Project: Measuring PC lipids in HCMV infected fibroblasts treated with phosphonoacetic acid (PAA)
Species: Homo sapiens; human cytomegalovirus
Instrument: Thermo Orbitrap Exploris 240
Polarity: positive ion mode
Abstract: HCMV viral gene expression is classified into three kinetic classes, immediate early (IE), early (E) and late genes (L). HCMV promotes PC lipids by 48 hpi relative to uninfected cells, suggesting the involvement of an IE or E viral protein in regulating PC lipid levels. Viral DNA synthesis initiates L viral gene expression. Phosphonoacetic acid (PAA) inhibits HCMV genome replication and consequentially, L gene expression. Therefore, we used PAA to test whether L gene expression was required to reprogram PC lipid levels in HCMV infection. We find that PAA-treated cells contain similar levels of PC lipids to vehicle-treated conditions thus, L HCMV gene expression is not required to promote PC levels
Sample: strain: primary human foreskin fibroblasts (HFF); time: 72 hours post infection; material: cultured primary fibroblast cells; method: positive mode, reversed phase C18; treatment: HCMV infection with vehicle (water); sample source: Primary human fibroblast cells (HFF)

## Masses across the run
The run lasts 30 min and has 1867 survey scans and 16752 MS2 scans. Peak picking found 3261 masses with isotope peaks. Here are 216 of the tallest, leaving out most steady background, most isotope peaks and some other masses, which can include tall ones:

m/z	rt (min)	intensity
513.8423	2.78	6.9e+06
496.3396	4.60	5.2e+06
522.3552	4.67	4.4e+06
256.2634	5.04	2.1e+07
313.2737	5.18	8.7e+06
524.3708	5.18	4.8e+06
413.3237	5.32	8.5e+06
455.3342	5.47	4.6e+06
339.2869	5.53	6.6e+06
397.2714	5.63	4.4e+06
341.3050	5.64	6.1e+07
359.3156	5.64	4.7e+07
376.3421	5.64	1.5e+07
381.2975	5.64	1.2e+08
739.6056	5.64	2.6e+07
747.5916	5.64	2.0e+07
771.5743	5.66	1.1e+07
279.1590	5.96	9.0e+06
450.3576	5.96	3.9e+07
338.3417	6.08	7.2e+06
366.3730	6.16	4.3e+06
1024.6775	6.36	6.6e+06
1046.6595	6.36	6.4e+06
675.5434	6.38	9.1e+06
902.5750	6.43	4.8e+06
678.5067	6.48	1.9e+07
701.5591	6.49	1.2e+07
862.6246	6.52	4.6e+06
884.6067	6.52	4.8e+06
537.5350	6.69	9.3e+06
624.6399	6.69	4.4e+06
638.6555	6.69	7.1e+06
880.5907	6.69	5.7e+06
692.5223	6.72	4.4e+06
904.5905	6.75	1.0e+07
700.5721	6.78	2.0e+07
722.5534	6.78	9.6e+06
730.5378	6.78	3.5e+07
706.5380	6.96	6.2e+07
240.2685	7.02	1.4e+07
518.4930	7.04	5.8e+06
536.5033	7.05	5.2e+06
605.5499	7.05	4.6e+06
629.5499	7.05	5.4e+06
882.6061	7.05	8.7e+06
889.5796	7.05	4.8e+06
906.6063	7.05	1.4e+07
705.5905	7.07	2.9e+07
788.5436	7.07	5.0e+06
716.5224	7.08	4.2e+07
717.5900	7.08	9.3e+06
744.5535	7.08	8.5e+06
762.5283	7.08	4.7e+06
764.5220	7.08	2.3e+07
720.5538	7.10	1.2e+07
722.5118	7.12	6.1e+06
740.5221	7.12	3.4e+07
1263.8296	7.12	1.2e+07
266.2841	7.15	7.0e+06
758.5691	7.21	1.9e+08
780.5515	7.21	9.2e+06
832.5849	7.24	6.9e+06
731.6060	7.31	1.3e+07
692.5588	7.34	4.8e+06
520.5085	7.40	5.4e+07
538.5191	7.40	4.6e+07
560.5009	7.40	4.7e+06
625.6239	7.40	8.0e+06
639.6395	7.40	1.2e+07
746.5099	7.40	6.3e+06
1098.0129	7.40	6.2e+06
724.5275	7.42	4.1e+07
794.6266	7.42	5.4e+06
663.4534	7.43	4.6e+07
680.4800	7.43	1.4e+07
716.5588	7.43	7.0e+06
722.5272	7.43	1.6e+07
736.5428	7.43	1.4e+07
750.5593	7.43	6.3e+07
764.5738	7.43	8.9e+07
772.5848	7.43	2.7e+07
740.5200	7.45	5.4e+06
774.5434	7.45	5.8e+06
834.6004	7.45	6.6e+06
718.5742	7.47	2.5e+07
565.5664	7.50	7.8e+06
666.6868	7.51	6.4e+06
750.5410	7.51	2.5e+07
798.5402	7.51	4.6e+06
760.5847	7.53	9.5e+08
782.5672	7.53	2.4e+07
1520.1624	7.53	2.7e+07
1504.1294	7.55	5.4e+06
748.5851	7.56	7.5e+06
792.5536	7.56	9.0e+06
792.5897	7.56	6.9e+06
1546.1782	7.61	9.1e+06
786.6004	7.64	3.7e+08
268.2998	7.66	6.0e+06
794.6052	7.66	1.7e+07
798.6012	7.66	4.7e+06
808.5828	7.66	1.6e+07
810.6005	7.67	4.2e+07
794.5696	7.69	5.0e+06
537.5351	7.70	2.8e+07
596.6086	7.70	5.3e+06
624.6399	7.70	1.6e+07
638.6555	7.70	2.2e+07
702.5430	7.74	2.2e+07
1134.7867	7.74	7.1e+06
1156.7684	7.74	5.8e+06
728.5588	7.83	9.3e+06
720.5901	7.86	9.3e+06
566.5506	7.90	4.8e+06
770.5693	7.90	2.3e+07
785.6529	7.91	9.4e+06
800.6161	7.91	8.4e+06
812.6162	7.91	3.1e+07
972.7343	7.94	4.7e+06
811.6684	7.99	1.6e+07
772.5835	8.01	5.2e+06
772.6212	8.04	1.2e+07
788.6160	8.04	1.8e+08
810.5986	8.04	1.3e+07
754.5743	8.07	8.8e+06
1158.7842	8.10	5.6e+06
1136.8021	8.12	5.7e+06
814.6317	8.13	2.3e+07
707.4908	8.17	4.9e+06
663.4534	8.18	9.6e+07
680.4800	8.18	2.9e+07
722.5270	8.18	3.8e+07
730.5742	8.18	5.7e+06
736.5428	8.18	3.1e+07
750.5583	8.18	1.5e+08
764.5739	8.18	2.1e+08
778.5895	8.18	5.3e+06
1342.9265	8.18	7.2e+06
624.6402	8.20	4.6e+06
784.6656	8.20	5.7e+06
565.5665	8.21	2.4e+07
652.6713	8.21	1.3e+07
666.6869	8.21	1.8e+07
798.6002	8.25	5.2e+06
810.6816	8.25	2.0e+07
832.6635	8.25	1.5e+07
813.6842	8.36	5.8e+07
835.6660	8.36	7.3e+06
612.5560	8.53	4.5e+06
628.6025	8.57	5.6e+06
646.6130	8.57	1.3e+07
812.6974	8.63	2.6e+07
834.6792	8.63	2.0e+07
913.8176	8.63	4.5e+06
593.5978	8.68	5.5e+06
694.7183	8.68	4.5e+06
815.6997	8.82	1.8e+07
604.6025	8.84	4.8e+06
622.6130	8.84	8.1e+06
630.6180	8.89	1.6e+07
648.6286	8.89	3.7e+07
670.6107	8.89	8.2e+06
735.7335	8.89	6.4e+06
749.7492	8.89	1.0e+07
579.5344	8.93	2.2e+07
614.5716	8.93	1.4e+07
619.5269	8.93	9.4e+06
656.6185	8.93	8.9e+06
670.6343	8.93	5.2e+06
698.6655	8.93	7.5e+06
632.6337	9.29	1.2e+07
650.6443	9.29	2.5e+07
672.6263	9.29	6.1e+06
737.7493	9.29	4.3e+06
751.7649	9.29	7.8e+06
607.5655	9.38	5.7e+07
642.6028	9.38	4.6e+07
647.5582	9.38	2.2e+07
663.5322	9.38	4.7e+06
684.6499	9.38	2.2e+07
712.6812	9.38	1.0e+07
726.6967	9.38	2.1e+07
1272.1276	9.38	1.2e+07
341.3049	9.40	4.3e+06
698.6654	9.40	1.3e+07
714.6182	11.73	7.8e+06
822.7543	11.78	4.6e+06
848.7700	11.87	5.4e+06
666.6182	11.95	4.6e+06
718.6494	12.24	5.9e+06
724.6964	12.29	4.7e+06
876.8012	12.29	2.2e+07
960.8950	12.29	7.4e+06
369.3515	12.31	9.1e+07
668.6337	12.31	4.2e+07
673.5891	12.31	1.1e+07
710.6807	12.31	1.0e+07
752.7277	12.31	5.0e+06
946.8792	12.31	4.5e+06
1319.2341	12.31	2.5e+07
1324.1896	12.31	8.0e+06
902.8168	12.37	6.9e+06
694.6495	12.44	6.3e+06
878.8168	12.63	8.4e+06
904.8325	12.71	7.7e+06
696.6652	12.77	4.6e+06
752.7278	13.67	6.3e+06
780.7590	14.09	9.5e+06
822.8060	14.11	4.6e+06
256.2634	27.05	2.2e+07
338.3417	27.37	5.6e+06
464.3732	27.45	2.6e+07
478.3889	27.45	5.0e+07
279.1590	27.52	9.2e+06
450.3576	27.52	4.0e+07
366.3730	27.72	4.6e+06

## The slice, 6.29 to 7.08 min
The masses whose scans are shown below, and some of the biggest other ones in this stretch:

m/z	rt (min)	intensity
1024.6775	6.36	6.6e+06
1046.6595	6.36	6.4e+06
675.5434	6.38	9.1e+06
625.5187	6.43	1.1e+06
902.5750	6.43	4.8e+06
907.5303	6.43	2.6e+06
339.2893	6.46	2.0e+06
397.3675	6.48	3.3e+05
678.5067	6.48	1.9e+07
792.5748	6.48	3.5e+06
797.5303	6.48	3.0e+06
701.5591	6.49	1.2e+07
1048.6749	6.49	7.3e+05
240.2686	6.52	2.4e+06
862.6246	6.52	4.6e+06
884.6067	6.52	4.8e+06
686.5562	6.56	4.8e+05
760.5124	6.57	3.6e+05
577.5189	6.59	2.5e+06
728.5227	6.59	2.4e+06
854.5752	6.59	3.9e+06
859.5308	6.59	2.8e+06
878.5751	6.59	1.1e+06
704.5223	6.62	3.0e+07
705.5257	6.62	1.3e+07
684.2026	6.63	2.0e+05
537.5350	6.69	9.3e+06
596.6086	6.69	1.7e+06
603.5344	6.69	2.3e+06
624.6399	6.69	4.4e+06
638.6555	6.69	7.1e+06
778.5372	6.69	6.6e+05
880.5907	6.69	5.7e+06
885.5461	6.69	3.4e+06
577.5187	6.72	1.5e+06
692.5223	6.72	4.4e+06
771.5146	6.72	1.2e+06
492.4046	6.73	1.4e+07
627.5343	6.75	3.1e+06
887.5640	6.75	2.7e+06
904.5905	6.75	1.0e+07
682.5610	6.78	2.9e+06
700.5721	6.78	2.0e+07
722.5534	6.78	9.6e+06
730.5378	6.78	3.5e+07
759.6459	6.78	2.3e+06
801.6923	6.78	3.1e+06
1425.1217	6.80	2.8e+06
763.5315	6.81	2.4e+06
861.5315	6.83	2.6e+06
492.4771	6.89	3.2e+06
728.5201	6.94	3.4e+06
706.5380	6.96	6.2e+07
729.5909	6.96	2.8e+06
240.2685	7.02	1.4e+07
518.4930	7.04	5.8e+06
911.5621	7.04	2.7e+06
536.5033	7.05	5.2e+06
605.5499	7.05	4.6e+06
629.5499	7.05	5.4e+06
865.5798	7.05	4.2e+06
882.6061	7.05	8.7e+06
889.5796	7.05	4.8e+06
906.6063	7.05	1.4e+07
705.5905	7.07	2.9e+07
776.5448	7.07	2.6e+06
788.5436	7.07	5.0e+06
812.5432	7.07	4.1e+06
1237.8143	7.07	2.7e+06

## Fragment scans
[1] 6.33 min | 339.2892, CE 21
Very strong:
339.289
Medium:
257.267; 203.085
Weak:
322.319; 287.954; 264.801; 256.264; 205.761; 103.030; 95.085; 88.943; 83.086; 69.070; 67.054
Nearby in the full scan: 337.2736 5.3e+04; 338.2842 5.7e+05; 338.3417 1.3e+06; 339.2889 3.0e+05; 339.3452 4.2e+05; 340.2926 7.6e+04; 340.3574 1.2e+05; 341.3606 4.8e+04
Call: Composition C21H39O3+; not identified further. This scan alone may not settle the call. The spectrum may be mixed.

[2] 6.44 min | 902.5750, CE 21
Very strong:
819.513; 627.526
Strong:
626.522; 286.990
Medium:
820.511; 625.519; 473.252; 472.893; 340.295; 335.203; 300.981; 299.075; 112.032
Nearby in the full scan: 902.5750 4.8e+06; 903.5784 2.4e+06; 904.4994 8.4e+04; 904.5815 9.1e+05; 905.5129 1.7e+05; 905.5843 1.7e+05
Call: Likely formula C47H81O13P ([M+NH4]+, ion C47H85NO13P+). Confidence 0.92. Class: Glycerophospholipids. This scan alone may not settle the call.
Assigned peaks:
  820.511 C45H75NO10P+
  625.519 C41H69O4+

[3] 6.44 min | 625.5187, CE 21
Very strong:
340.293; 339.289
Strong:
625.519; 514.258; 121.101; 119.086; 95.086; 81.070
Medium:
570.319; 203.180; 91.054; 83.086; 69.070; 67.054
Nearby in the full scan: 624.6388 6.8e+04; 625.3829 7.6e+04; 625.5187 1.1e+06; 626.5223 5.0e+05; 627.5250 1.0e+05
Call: Elutes with scan 2, which has this ion among its fragments, so it may be a piece broken off in the ion source. Going by this scan only: Tentative composition C41H69O4+.
Assigned peaks:
  625.519 C41H69O4+ precursor
  339.289 C21H39O3+
  203.180 C15H23+
  121.101 C9H13+
  119.086 C9H11+
  95.086 C7H11+
  91.054 C7H7+
  83.086 C6H11+
  81.070 C6H9+
  69.070 C5H9+
  67.054 C5H7+

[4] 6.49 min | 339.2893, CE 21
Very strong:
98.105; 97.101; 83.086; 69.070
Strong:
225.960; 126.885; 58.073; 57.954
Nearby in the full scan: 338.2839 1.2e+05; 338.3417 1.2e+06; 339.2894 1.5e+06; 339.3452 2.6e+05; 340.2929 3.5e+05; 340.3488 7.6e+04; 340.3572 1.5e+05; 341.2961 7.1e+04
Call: Tentative composition C21H39O3+. May be an in-source fragment. Some main peaks are unassigned, so the spectrum may be mixed.

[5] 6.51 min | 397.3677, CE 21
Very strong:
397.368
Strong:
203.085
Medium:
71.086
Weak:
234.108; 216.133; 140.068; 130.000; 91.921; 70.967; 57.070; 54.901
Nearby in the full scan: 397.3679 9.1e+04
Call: Tentative composition C25H49O3+.

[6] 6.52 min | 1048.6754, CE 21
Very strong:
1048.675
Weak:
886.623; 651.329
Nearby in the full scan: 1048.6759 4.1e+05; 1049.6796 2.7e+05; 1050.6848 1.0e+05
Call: [M+Na]+ of C52H99NO18; a weak lead is iGb3Cer d18:0/16:0, CCCCCCCCCCCCCCCC(=O)NC(COC1OC(CO)C(OC2OC(CO)C(O)C(OC3OC(CO)C(O)C(O)C3O)C2O)C(O)C1O)C(O)CCCCCCCCCCCCCCC or something close to it. Confidence 0.52. Class: Sphingolipids. This ion alone may not settle the call.
Assigned peaks:
  1048.675 C52H99NNaO18+ precursor
  886.623 C46H89NNaO13+ (C6H10O5 lost)

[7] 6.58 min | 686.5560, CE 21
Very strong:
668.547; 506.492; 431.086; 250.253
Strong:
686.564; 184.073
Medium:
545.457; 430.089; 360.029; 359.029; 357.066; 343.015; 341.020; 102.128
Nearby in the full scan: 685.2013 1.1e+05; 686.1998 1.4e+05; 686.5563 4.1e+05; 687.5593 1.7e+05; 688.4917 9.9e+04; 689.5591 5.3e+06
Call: Mass differences fit C6H12O6 to 506.492.

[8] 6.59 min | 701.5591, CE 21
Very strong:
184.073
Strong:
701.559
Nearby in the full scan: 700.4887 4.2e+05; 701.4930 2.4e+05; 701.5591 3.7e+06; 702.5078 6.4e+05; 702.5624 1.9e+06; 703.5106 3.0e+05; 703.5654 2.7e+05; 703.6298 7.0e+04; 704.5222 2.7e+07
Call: sphingomyelin; SM 34:2;O2; C39H77N2O6P; [M+H]+.
Assigned peaks:
  701.559 C39H78N2O6P+ precursor
  184.073 C5H15NO4P+

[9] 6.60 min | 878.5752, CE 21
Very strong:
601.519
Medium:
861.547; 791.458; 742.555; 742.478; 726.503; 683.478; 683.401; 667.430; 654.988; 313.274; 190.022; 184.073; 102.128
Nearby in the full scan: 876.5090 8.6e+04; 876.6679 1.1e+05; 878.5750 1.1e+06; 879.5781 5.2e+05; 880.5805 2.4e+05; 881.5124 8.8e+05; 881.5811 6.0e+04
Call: PI 36:3, C45H81O13P, [M+NH4]+; phosphatidylinositol by its class-specific fragments.
Assigned peaks:
  861.547 C45H82O13P+ (NH3 lost)
  742.478 C40H71O10P+•
  683.478 C42H68O5P+
  601.519 C39H69O4+
  313.274 C19H37O3+
  102.128 C6H16N+

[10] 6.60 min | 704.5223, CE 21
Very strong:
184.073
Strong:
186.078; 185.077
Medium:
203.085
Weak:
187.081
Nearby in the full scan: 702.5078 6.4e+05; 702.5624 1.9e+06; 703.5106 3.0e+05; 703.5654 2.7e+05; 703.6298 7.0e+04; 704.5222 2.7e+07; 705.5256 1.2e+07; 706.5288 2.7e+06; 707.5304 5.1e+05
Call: phosphatidylcholine; PC 30:1; C38H74NO8P; [M+H]+. Only the total of carbons and double bonds is known.
Assigned peaks:
  203.085 C16H11+
  184.073 C5H15NO4P+

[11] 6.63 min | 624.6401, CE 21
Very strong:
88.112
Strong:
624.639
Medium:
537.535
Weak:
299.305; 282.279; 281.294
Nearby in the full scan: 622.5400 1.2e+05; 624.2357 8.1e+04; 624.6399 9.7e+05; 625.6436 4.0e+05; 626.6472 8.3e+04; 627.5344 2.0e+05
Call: Tentative formulas, best first: C39H82N3O2+, score 0.58. Under C39H82N3O2+: fragments: 537.535 C34H69N2O2+, 88.112 C5H14N+.

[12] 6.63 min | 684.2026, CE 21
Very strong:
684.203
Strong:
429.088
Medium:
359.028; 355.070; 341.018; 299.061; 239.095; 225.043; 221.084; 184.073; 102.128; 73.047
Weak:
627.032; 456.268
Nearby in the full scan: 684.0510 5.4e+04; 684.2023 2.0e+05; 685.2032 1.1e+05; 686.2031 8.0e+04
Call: Likely siloxane background ion. Confidence 0.95.

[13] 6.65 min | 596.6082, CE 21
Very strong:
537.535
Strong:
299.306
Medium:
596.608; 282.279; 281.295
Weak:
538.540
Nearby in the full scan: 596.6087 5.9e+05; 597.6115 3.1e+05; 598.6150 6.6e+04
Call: Mass differences fit C3H9N to 537.535. Tentative formulas, best first: C37H78N3O2+, score 0.30.

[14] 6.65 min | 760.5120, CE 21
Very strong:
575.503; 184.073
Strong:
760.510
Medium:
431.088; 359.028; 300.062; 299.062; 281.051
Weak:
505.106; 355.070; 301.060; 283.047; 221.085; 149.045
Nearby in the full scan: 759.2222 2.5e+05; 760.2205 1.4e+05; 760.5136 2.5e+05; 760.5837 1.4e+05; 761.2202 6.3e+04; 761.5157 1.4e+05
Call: Likely formula C40H74NO10P ([M+H]+, ion C40H75NO10P+). Confidence 0.78. Class: Glycerophospholipids. The spectrum may be mixed.
Assigned peaks:
  760.510 C40H75NO10P+ precursor
  575.503 C37H67O4+ (C3H8NO6P lost)
  300.062 C12H15NO6P+
  184.073 C5H15NO4P+
  149.045 C5H9O5+

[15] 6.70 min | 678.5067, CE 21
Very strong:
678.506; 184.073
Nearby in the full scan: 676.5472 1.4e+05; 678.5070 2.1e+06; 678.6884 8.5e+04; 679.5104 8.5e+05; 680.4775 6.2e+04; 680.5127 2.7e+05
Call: Likely formula C36H72NO8P ([M+H]+, ion C36H73NO8P+). Confidence 1.00. Class: Glycerophospholipids.
Assigned peaks:
  678.506 C36H73NO8P+ precursor
  184.073 C5H15NO4P+

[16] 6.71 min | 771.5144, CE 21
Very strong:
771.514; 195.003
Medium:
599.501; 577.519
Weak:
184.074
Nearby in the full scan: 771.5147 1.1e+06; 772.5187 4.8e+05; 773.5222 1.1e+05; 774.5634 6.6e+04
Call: Likely formula C40H77O10P ([M+Na]+, ion C40H77NaO10P+). Confidence 0.89. Class: Glycerophospholipids.
Assigned peaks:
  771.514 C40H77NaO10P+ precursor
  599.501 C37H68NaO4+ (C3H9O6P lost)
  577.519 C37H69O4+ (C3H8NaO6P lost)
  195.003 C3H9NaO6P+

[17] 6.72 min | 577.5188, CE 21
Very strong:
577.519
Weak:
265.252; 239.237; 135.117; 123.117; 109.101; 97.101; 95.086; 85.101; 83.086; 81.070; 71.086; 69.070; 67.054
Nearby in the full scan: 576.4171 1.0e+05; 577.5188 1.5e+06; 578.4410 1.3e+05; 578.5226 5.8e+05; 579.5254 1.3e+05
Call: Elutes with scan 16, whose fragments include this mass, so it may be a piece broken off in the ion source. Going by this scan only: Composition C37H69O4+; not identified further. Confidence 1.00. Class: Glycerolipids.
Assigned peaks:
  577.519 C37H69O4+ precursor
  265.252 C18H33O+
  239.237 C16H31O+
  135.117 C10H15+
  123.117 C9H15+
  109.101 C8H13+
  97.101 C7H13+
  95.086 C7H11+
  85.101 C6H13+
  83.086 C6H11+
  81.070 C6H9+
  71.086 C5H11+
  69.070 C5H9+
  67.054 C5H7+

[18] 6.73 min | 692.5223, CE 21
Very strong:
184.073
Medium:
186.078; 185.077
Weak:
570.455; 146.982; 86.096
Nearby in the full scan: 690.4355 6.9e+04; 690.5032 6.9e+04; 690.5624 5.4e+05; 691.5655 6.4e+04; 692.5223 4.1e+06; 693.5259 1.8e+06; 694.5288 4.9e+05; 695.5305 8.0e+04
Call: Likely formula C37H74NO8P ([M+H]+, ion C37H75NO8P+). Confidence 0.99. Class: Glycerophospholipids.
Assigned peaks:
  184.073 C5H15NO4P+

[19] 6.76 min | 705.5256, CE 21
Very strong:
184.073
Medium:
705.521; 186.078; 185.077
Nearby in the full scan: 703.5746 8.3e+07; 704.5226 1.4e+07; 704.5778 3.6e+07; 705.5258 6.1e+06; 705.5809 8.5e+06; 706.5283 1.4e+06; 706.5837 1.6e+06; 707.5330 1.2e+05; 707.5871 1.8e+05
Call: [M+H]+ of PC 30:1, C38H74NO8P. What was isolated is the M+1 isotope of that ion. Confidence 0.91. The spectrum may be mixed.

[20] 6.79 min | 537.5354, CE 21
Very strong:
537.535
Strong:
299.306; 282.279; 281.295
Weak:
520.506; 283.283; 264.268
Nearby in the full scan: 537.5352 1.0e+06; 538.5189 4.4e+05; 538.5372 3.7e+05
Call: Composition C34H69N2O2+; not identified further. Confidence 1.00. Class: Fatty Acyls.
Assigned peaks:
  537.535 C34H69N2O2+ precursor
  299.306 C18H39N2O+
  282.279 C18H36NO+
  281.295 C18H37N2+

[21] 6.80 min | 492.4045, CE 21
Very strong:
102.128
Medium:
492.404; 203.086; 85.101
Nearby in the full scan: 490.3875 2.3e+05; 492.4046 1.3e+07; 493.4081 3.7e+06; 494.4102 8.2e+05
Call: Tentative composition C30H54NO4+. Confidence 0.81.
Assigned peaks:
  492.404 C30H54NO4+ precursor
  85.101 C6H13+

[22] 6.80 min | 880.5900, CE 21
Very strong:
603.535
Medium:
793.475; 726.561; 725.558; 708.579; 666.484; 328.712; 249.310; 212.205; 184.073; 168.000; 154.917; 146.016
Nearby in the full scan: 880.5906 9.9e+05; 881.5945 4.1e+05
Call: Lipid: PI 36:2 (C45H83O13P, [M+NH4]+). Only the total of carbons and double bonds is known.
Assigned peaks:
  708.579 C42H78NO7+ (C3H9O6P lost)
  603.535 C39H71O4+

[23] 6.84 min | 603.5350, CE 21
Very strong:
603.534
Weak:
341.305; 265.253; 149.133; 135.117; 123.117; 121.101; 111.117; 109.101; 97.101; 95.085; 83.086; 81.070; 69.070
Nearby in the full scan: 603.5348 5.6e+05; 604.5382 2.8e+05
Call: Elutes with scan 22, whose fragments include this mass, so it may be a piece formed before the scan. Going by this scan only: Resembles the [M+H-H2O]+ spectrum of DG 34:1 (m/z 577.5190); the precursor differs by +C2H2. 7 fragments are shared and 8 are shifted. Ion formula C39H71O4+. The formula is firmer than the structure.
Assigned peaks:
  603.534 C39H71O4+ precursor
  265.253 C18H33O+
  149.133 C11H17+
  135.117 C10H15+
  123.117 C9H15+
  121.101 C9H13+
  111.117 C8H15+
  109.101 C8H13+
  97.101 C7H13+
  95.085 C7H11+
  83.086 C6H11+
  81.070 C6H9+
  69.070 C5H9+

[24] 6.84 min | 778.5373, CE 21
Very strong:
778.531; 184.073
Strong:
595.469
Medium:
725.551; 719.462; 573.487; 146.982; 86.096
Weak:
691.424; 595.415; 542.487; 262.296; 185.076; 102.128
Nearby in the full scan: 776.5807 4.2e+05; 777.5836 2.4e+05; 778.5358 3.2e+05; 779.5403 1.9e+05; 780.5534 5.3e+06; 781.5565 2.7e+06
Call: Composition C42H78NNaO8P+; not identified further. Confidence 0.97. Class: Glycerophospholipids.
Assigned peaks:
  778.531 C42H78NNaO8P+ precursor
  719.462 C39H69NaO8P+ (C3H9N lost)
  573.487 C37H65O4+
  146.982 C2H5NaO4P+
  86.096 C5H12N+

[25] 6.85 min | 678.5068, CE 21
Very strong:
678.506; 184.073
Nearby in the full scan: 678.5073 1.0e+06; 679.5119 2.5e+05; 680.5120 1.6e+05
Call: Likely formula C36H72NO8P ([M+H]+, ion C36H73NO8P+). Confidence 1.00. Class: Glycerophospholipids.
Assigned peaks:
  678.506 C36H73NO8P+ precursor
  184.073 C5H15NO4P+

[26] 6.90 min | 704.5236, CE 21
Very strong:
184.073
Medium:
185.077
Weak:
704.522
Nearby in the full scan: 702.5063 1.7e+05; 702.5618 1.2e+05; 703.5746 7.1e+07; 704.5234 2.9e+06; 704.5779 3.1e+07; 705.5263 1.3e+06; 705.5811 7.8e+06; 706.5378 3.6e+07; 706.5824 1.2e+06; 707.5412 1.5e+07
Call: [M+H]+ of PC 30:1, C38H74NO8P. Confidence 0.98.
Assigned peaks:
  704.522 C38H75NO8P+ precursor
  184.073 C5H15NO4P+

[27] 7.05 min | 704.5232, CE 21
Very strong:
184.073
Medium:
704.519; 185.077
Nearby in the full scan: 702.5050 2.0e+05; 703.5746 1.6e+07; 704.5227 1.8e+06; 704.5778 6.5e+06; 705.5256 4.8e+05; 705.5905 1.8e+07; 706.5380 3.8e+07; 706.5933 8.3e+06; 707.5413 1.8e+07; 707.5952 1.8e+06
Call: [M+H]+ of PC 30:1, C38H74NO8P. Confidence 0.98.
Assigned peaks:
  704.519 C38H75NO8P+ precursor
  184.073 C5H15NO4P+

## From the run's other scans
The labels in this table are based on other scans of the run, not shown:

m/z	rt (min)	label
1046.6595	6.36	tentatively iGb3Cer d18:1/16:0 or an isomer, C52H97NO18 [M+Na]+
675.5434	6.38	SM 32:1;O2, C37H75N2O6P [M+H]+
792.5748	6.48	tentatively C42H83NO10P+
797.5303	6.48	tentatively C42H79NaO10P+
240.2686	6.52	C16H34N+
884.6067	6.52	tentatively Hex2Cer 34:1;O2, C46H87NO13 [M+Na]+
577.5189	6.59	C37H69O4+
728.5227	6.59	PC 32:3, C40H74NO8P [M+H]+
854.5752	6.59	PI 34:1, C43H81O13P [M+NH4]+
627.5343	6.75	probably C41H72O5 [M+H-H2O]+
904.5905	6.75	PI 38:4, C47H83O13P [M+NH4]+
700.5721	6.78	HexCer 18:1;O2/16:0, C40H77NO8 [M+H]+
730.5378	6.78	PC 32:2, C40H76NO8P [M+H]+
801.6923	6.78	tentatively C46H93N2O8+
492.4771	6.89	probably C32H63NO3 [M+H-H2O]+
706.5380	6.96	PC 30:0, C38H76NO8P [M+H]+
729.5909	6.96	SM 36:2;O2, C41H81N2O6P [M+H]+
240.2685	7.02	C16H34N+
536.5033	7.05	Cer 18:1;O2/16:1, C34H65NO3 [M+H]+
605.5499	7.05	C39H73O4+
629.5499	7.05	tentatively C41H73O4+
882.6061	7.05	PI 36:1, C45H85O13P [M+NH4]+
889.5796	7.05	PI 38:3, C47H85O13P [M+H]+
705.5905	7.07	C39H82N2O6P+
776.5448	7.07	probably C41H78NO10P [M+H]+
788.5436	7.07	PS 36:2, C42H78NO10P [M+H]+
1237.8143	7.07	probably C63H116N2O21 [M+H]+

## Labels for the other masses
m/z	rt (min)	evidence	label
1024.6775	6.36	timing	probably [M+H]+ of the molecule that gives 1046.6595 (tentatively iGb3Cer d18:1/16:0 or an isomer)
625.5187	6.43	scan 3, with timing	C41H69O4+, probably an in-source fragment of the molecule that gives 902.5750 (C47H81O13P)
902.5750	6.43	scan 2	probably C47H81O13P [M+NH4]+
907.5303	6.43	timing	probably [M+Na]+ of the molecule that gives 902.5750 (C47H81O13P)
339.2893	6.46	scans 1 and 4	probably C21H39O3+ (the spectrum may be mixed)
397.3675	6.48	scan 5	tentatively C25H49O3+
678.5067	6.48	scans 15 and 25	probably C36H72NO8P [M+H]+
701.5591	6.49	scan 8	SM 34:2;O2, C39H77N2O6P [M+H]+
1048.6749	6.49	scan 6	tentatively iGb3Cer d18:0/16:0 or an isomer, C52H99NO18 [M+Na]+
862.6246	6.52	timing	probably [M+H]+ of the molecule that gives 884.6067 (tentatively Hex2Cer 34:1;O2)
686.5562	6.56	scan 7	unassigned
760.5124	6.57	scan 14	probably C40H74NO10P [M+H]+ (the spectrum may be mixed)
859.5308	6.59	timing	probably [M+Na]+ of the molecule that gives 854.5752 (PI 34:1)
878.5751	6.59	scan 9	PI 36:3, C45H81O13P [M+NH4]+
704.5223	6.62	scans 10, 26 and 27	PC 30:1, C38H74NO8P [M+H]+
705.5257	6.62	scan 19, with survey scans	probably an isotope peak of 704.5223
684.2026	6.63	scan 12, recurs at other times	probably a siloxane background ion (perhaps background, or a peak's tail)
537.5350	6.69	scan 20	C34H69N2O2+
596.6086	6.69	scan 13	unassigned
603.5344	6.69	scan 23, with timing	C39H71O4+, probably an in-source fragment of the molecule that gives 880.5907 (PI 36:2)
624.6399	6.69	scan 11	unassigned
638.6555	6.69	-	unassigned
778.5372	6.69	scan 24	C42H78NNaO8P+
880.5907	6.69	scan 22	PI 36:2, C45H83O13P [M+NH4]+
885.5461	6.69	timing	probably [M+Na]+ of the molecule that gives 880.5907 (PI 36:2)
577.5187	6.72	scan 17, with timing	C37H69O4+, probably an in-source fragment of the molecule that gives 771.5146 (C40H77O10P)
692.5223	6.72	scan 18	probably C37H74NO8P [M+H]+
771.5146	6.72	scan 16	probably C40H77O10P [M+Na]+
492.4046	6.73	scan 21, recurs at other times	tentatively C30H54NO4+ (perhaps background, or a peak's tail)
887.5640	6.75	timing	probably [M+H]+ of the molecule that gives 904.5905 (PI 38:4)
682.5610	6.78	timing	probably [M+H-H2O]+ of the molecule that gives 700.5721 (HexCer 18:1;O2/16:0)
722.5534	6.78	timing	probably [M+Na]+ of the molecule that gives 700.5721 (HexCer 18:1;O2/16:0)
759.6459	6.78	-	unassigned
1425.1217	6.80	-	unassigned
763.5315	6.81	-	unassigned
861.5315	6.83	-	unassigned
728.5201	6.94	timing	probably [M+Na]+ of the molecule that gives 706.5380 (PC 30:0)
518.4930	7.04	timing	probably [M+H-H2O]+ of the molecule that gives 536.5033 (Cer 18:1;O2/16:1)
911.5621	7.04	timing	probably [M+Na]+ of the molecule that gives 889.5796 (PI 38:3)
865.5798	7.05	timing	probably [M+H]+ of the molecule that gives 882.6061 (PI 36:1)
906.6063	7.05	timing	probably [M+NH4]+ of the molecule that gives 889.5796 (PI 38:3)
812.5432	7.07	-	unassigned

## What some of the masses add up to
- At 6.36 min, 2 masses probably come from one molecule, tentatively iGb3Cer d18:1/16:0 or an isomer (C52H97NO18): 1046.6595 [M+Na]+ and 1024.6775 [M+H]+.
- At 6.43 min, 3 masses probably come from one molecule, C47H81O13P: 902.5750 [M+NH4]+, 907.5303 [M+Na]+ and 625.5187 fragment.
- At 6.52 min, 2 masses probably come from one molecule, tentatively Hex2Cer 34:1;O2 (C46H87NO13): 884.6067 [M+Na]+ and 862.6246 [M+H]+.
- At 6.59 min, 2 masses probably come from one molecule, PI 34:1 (C43H81O13P): 854.5752 [M+NH4]+ and 859.5308 [M+Na]+.
- At 6.69 min, 3 masses probably come from one molecule, PI 36:2 (C45H83O13P): 880.5907 [M+NH4]+, 885.5461 [M+Na]+ and 603.5344 fragment.
- At 6.72 min, 2 masses probably come from one molecule, C40H77O10P: 771.5146 [M+Na]+ and 577.5187 fragment.
- At 6.75 min, 2 masses probably come from one molecule, PI 38:4 (C47H83O13P): 904.5905 [M+NH4]+ and 887.5640 [M+H]+.
- At 6.78 min, 3 masses probably come from one molecule, HexCer 18:1;O2/16:0 (C40H77NO8): 700.5721 [M+H]+, 722.5534 [M+Na]+ and 682.5610 [M+H-H2O]+.
- At 6.96 min, 2 masses probably come from one molecule, PC 30:0 (C38H76NO8P): 706.5380 [M+H]+ and 728.5201 [M+Na]+.
- At 7.05 min, 2 masses probably come from one molecule, PI 36:1 (C45H85O13P): 882.6061 [M+NH4]+ and 865.5798 [M+H]+.
- At 7.05 min, 2 masses probably come from one molecule, Cer 18:1;O2/16:1 (C34H65NO3): 536.5033 [M+H]+ and 518.4930 [M+H-H2O]+.
- At 7.05 min, 3 masses probably come from one molecule, PI 38:3 (C47H85O13P): 889.5796 [M+H]+, 911.5621 [M+Na]+ and 906.6063 [M+NH4]+.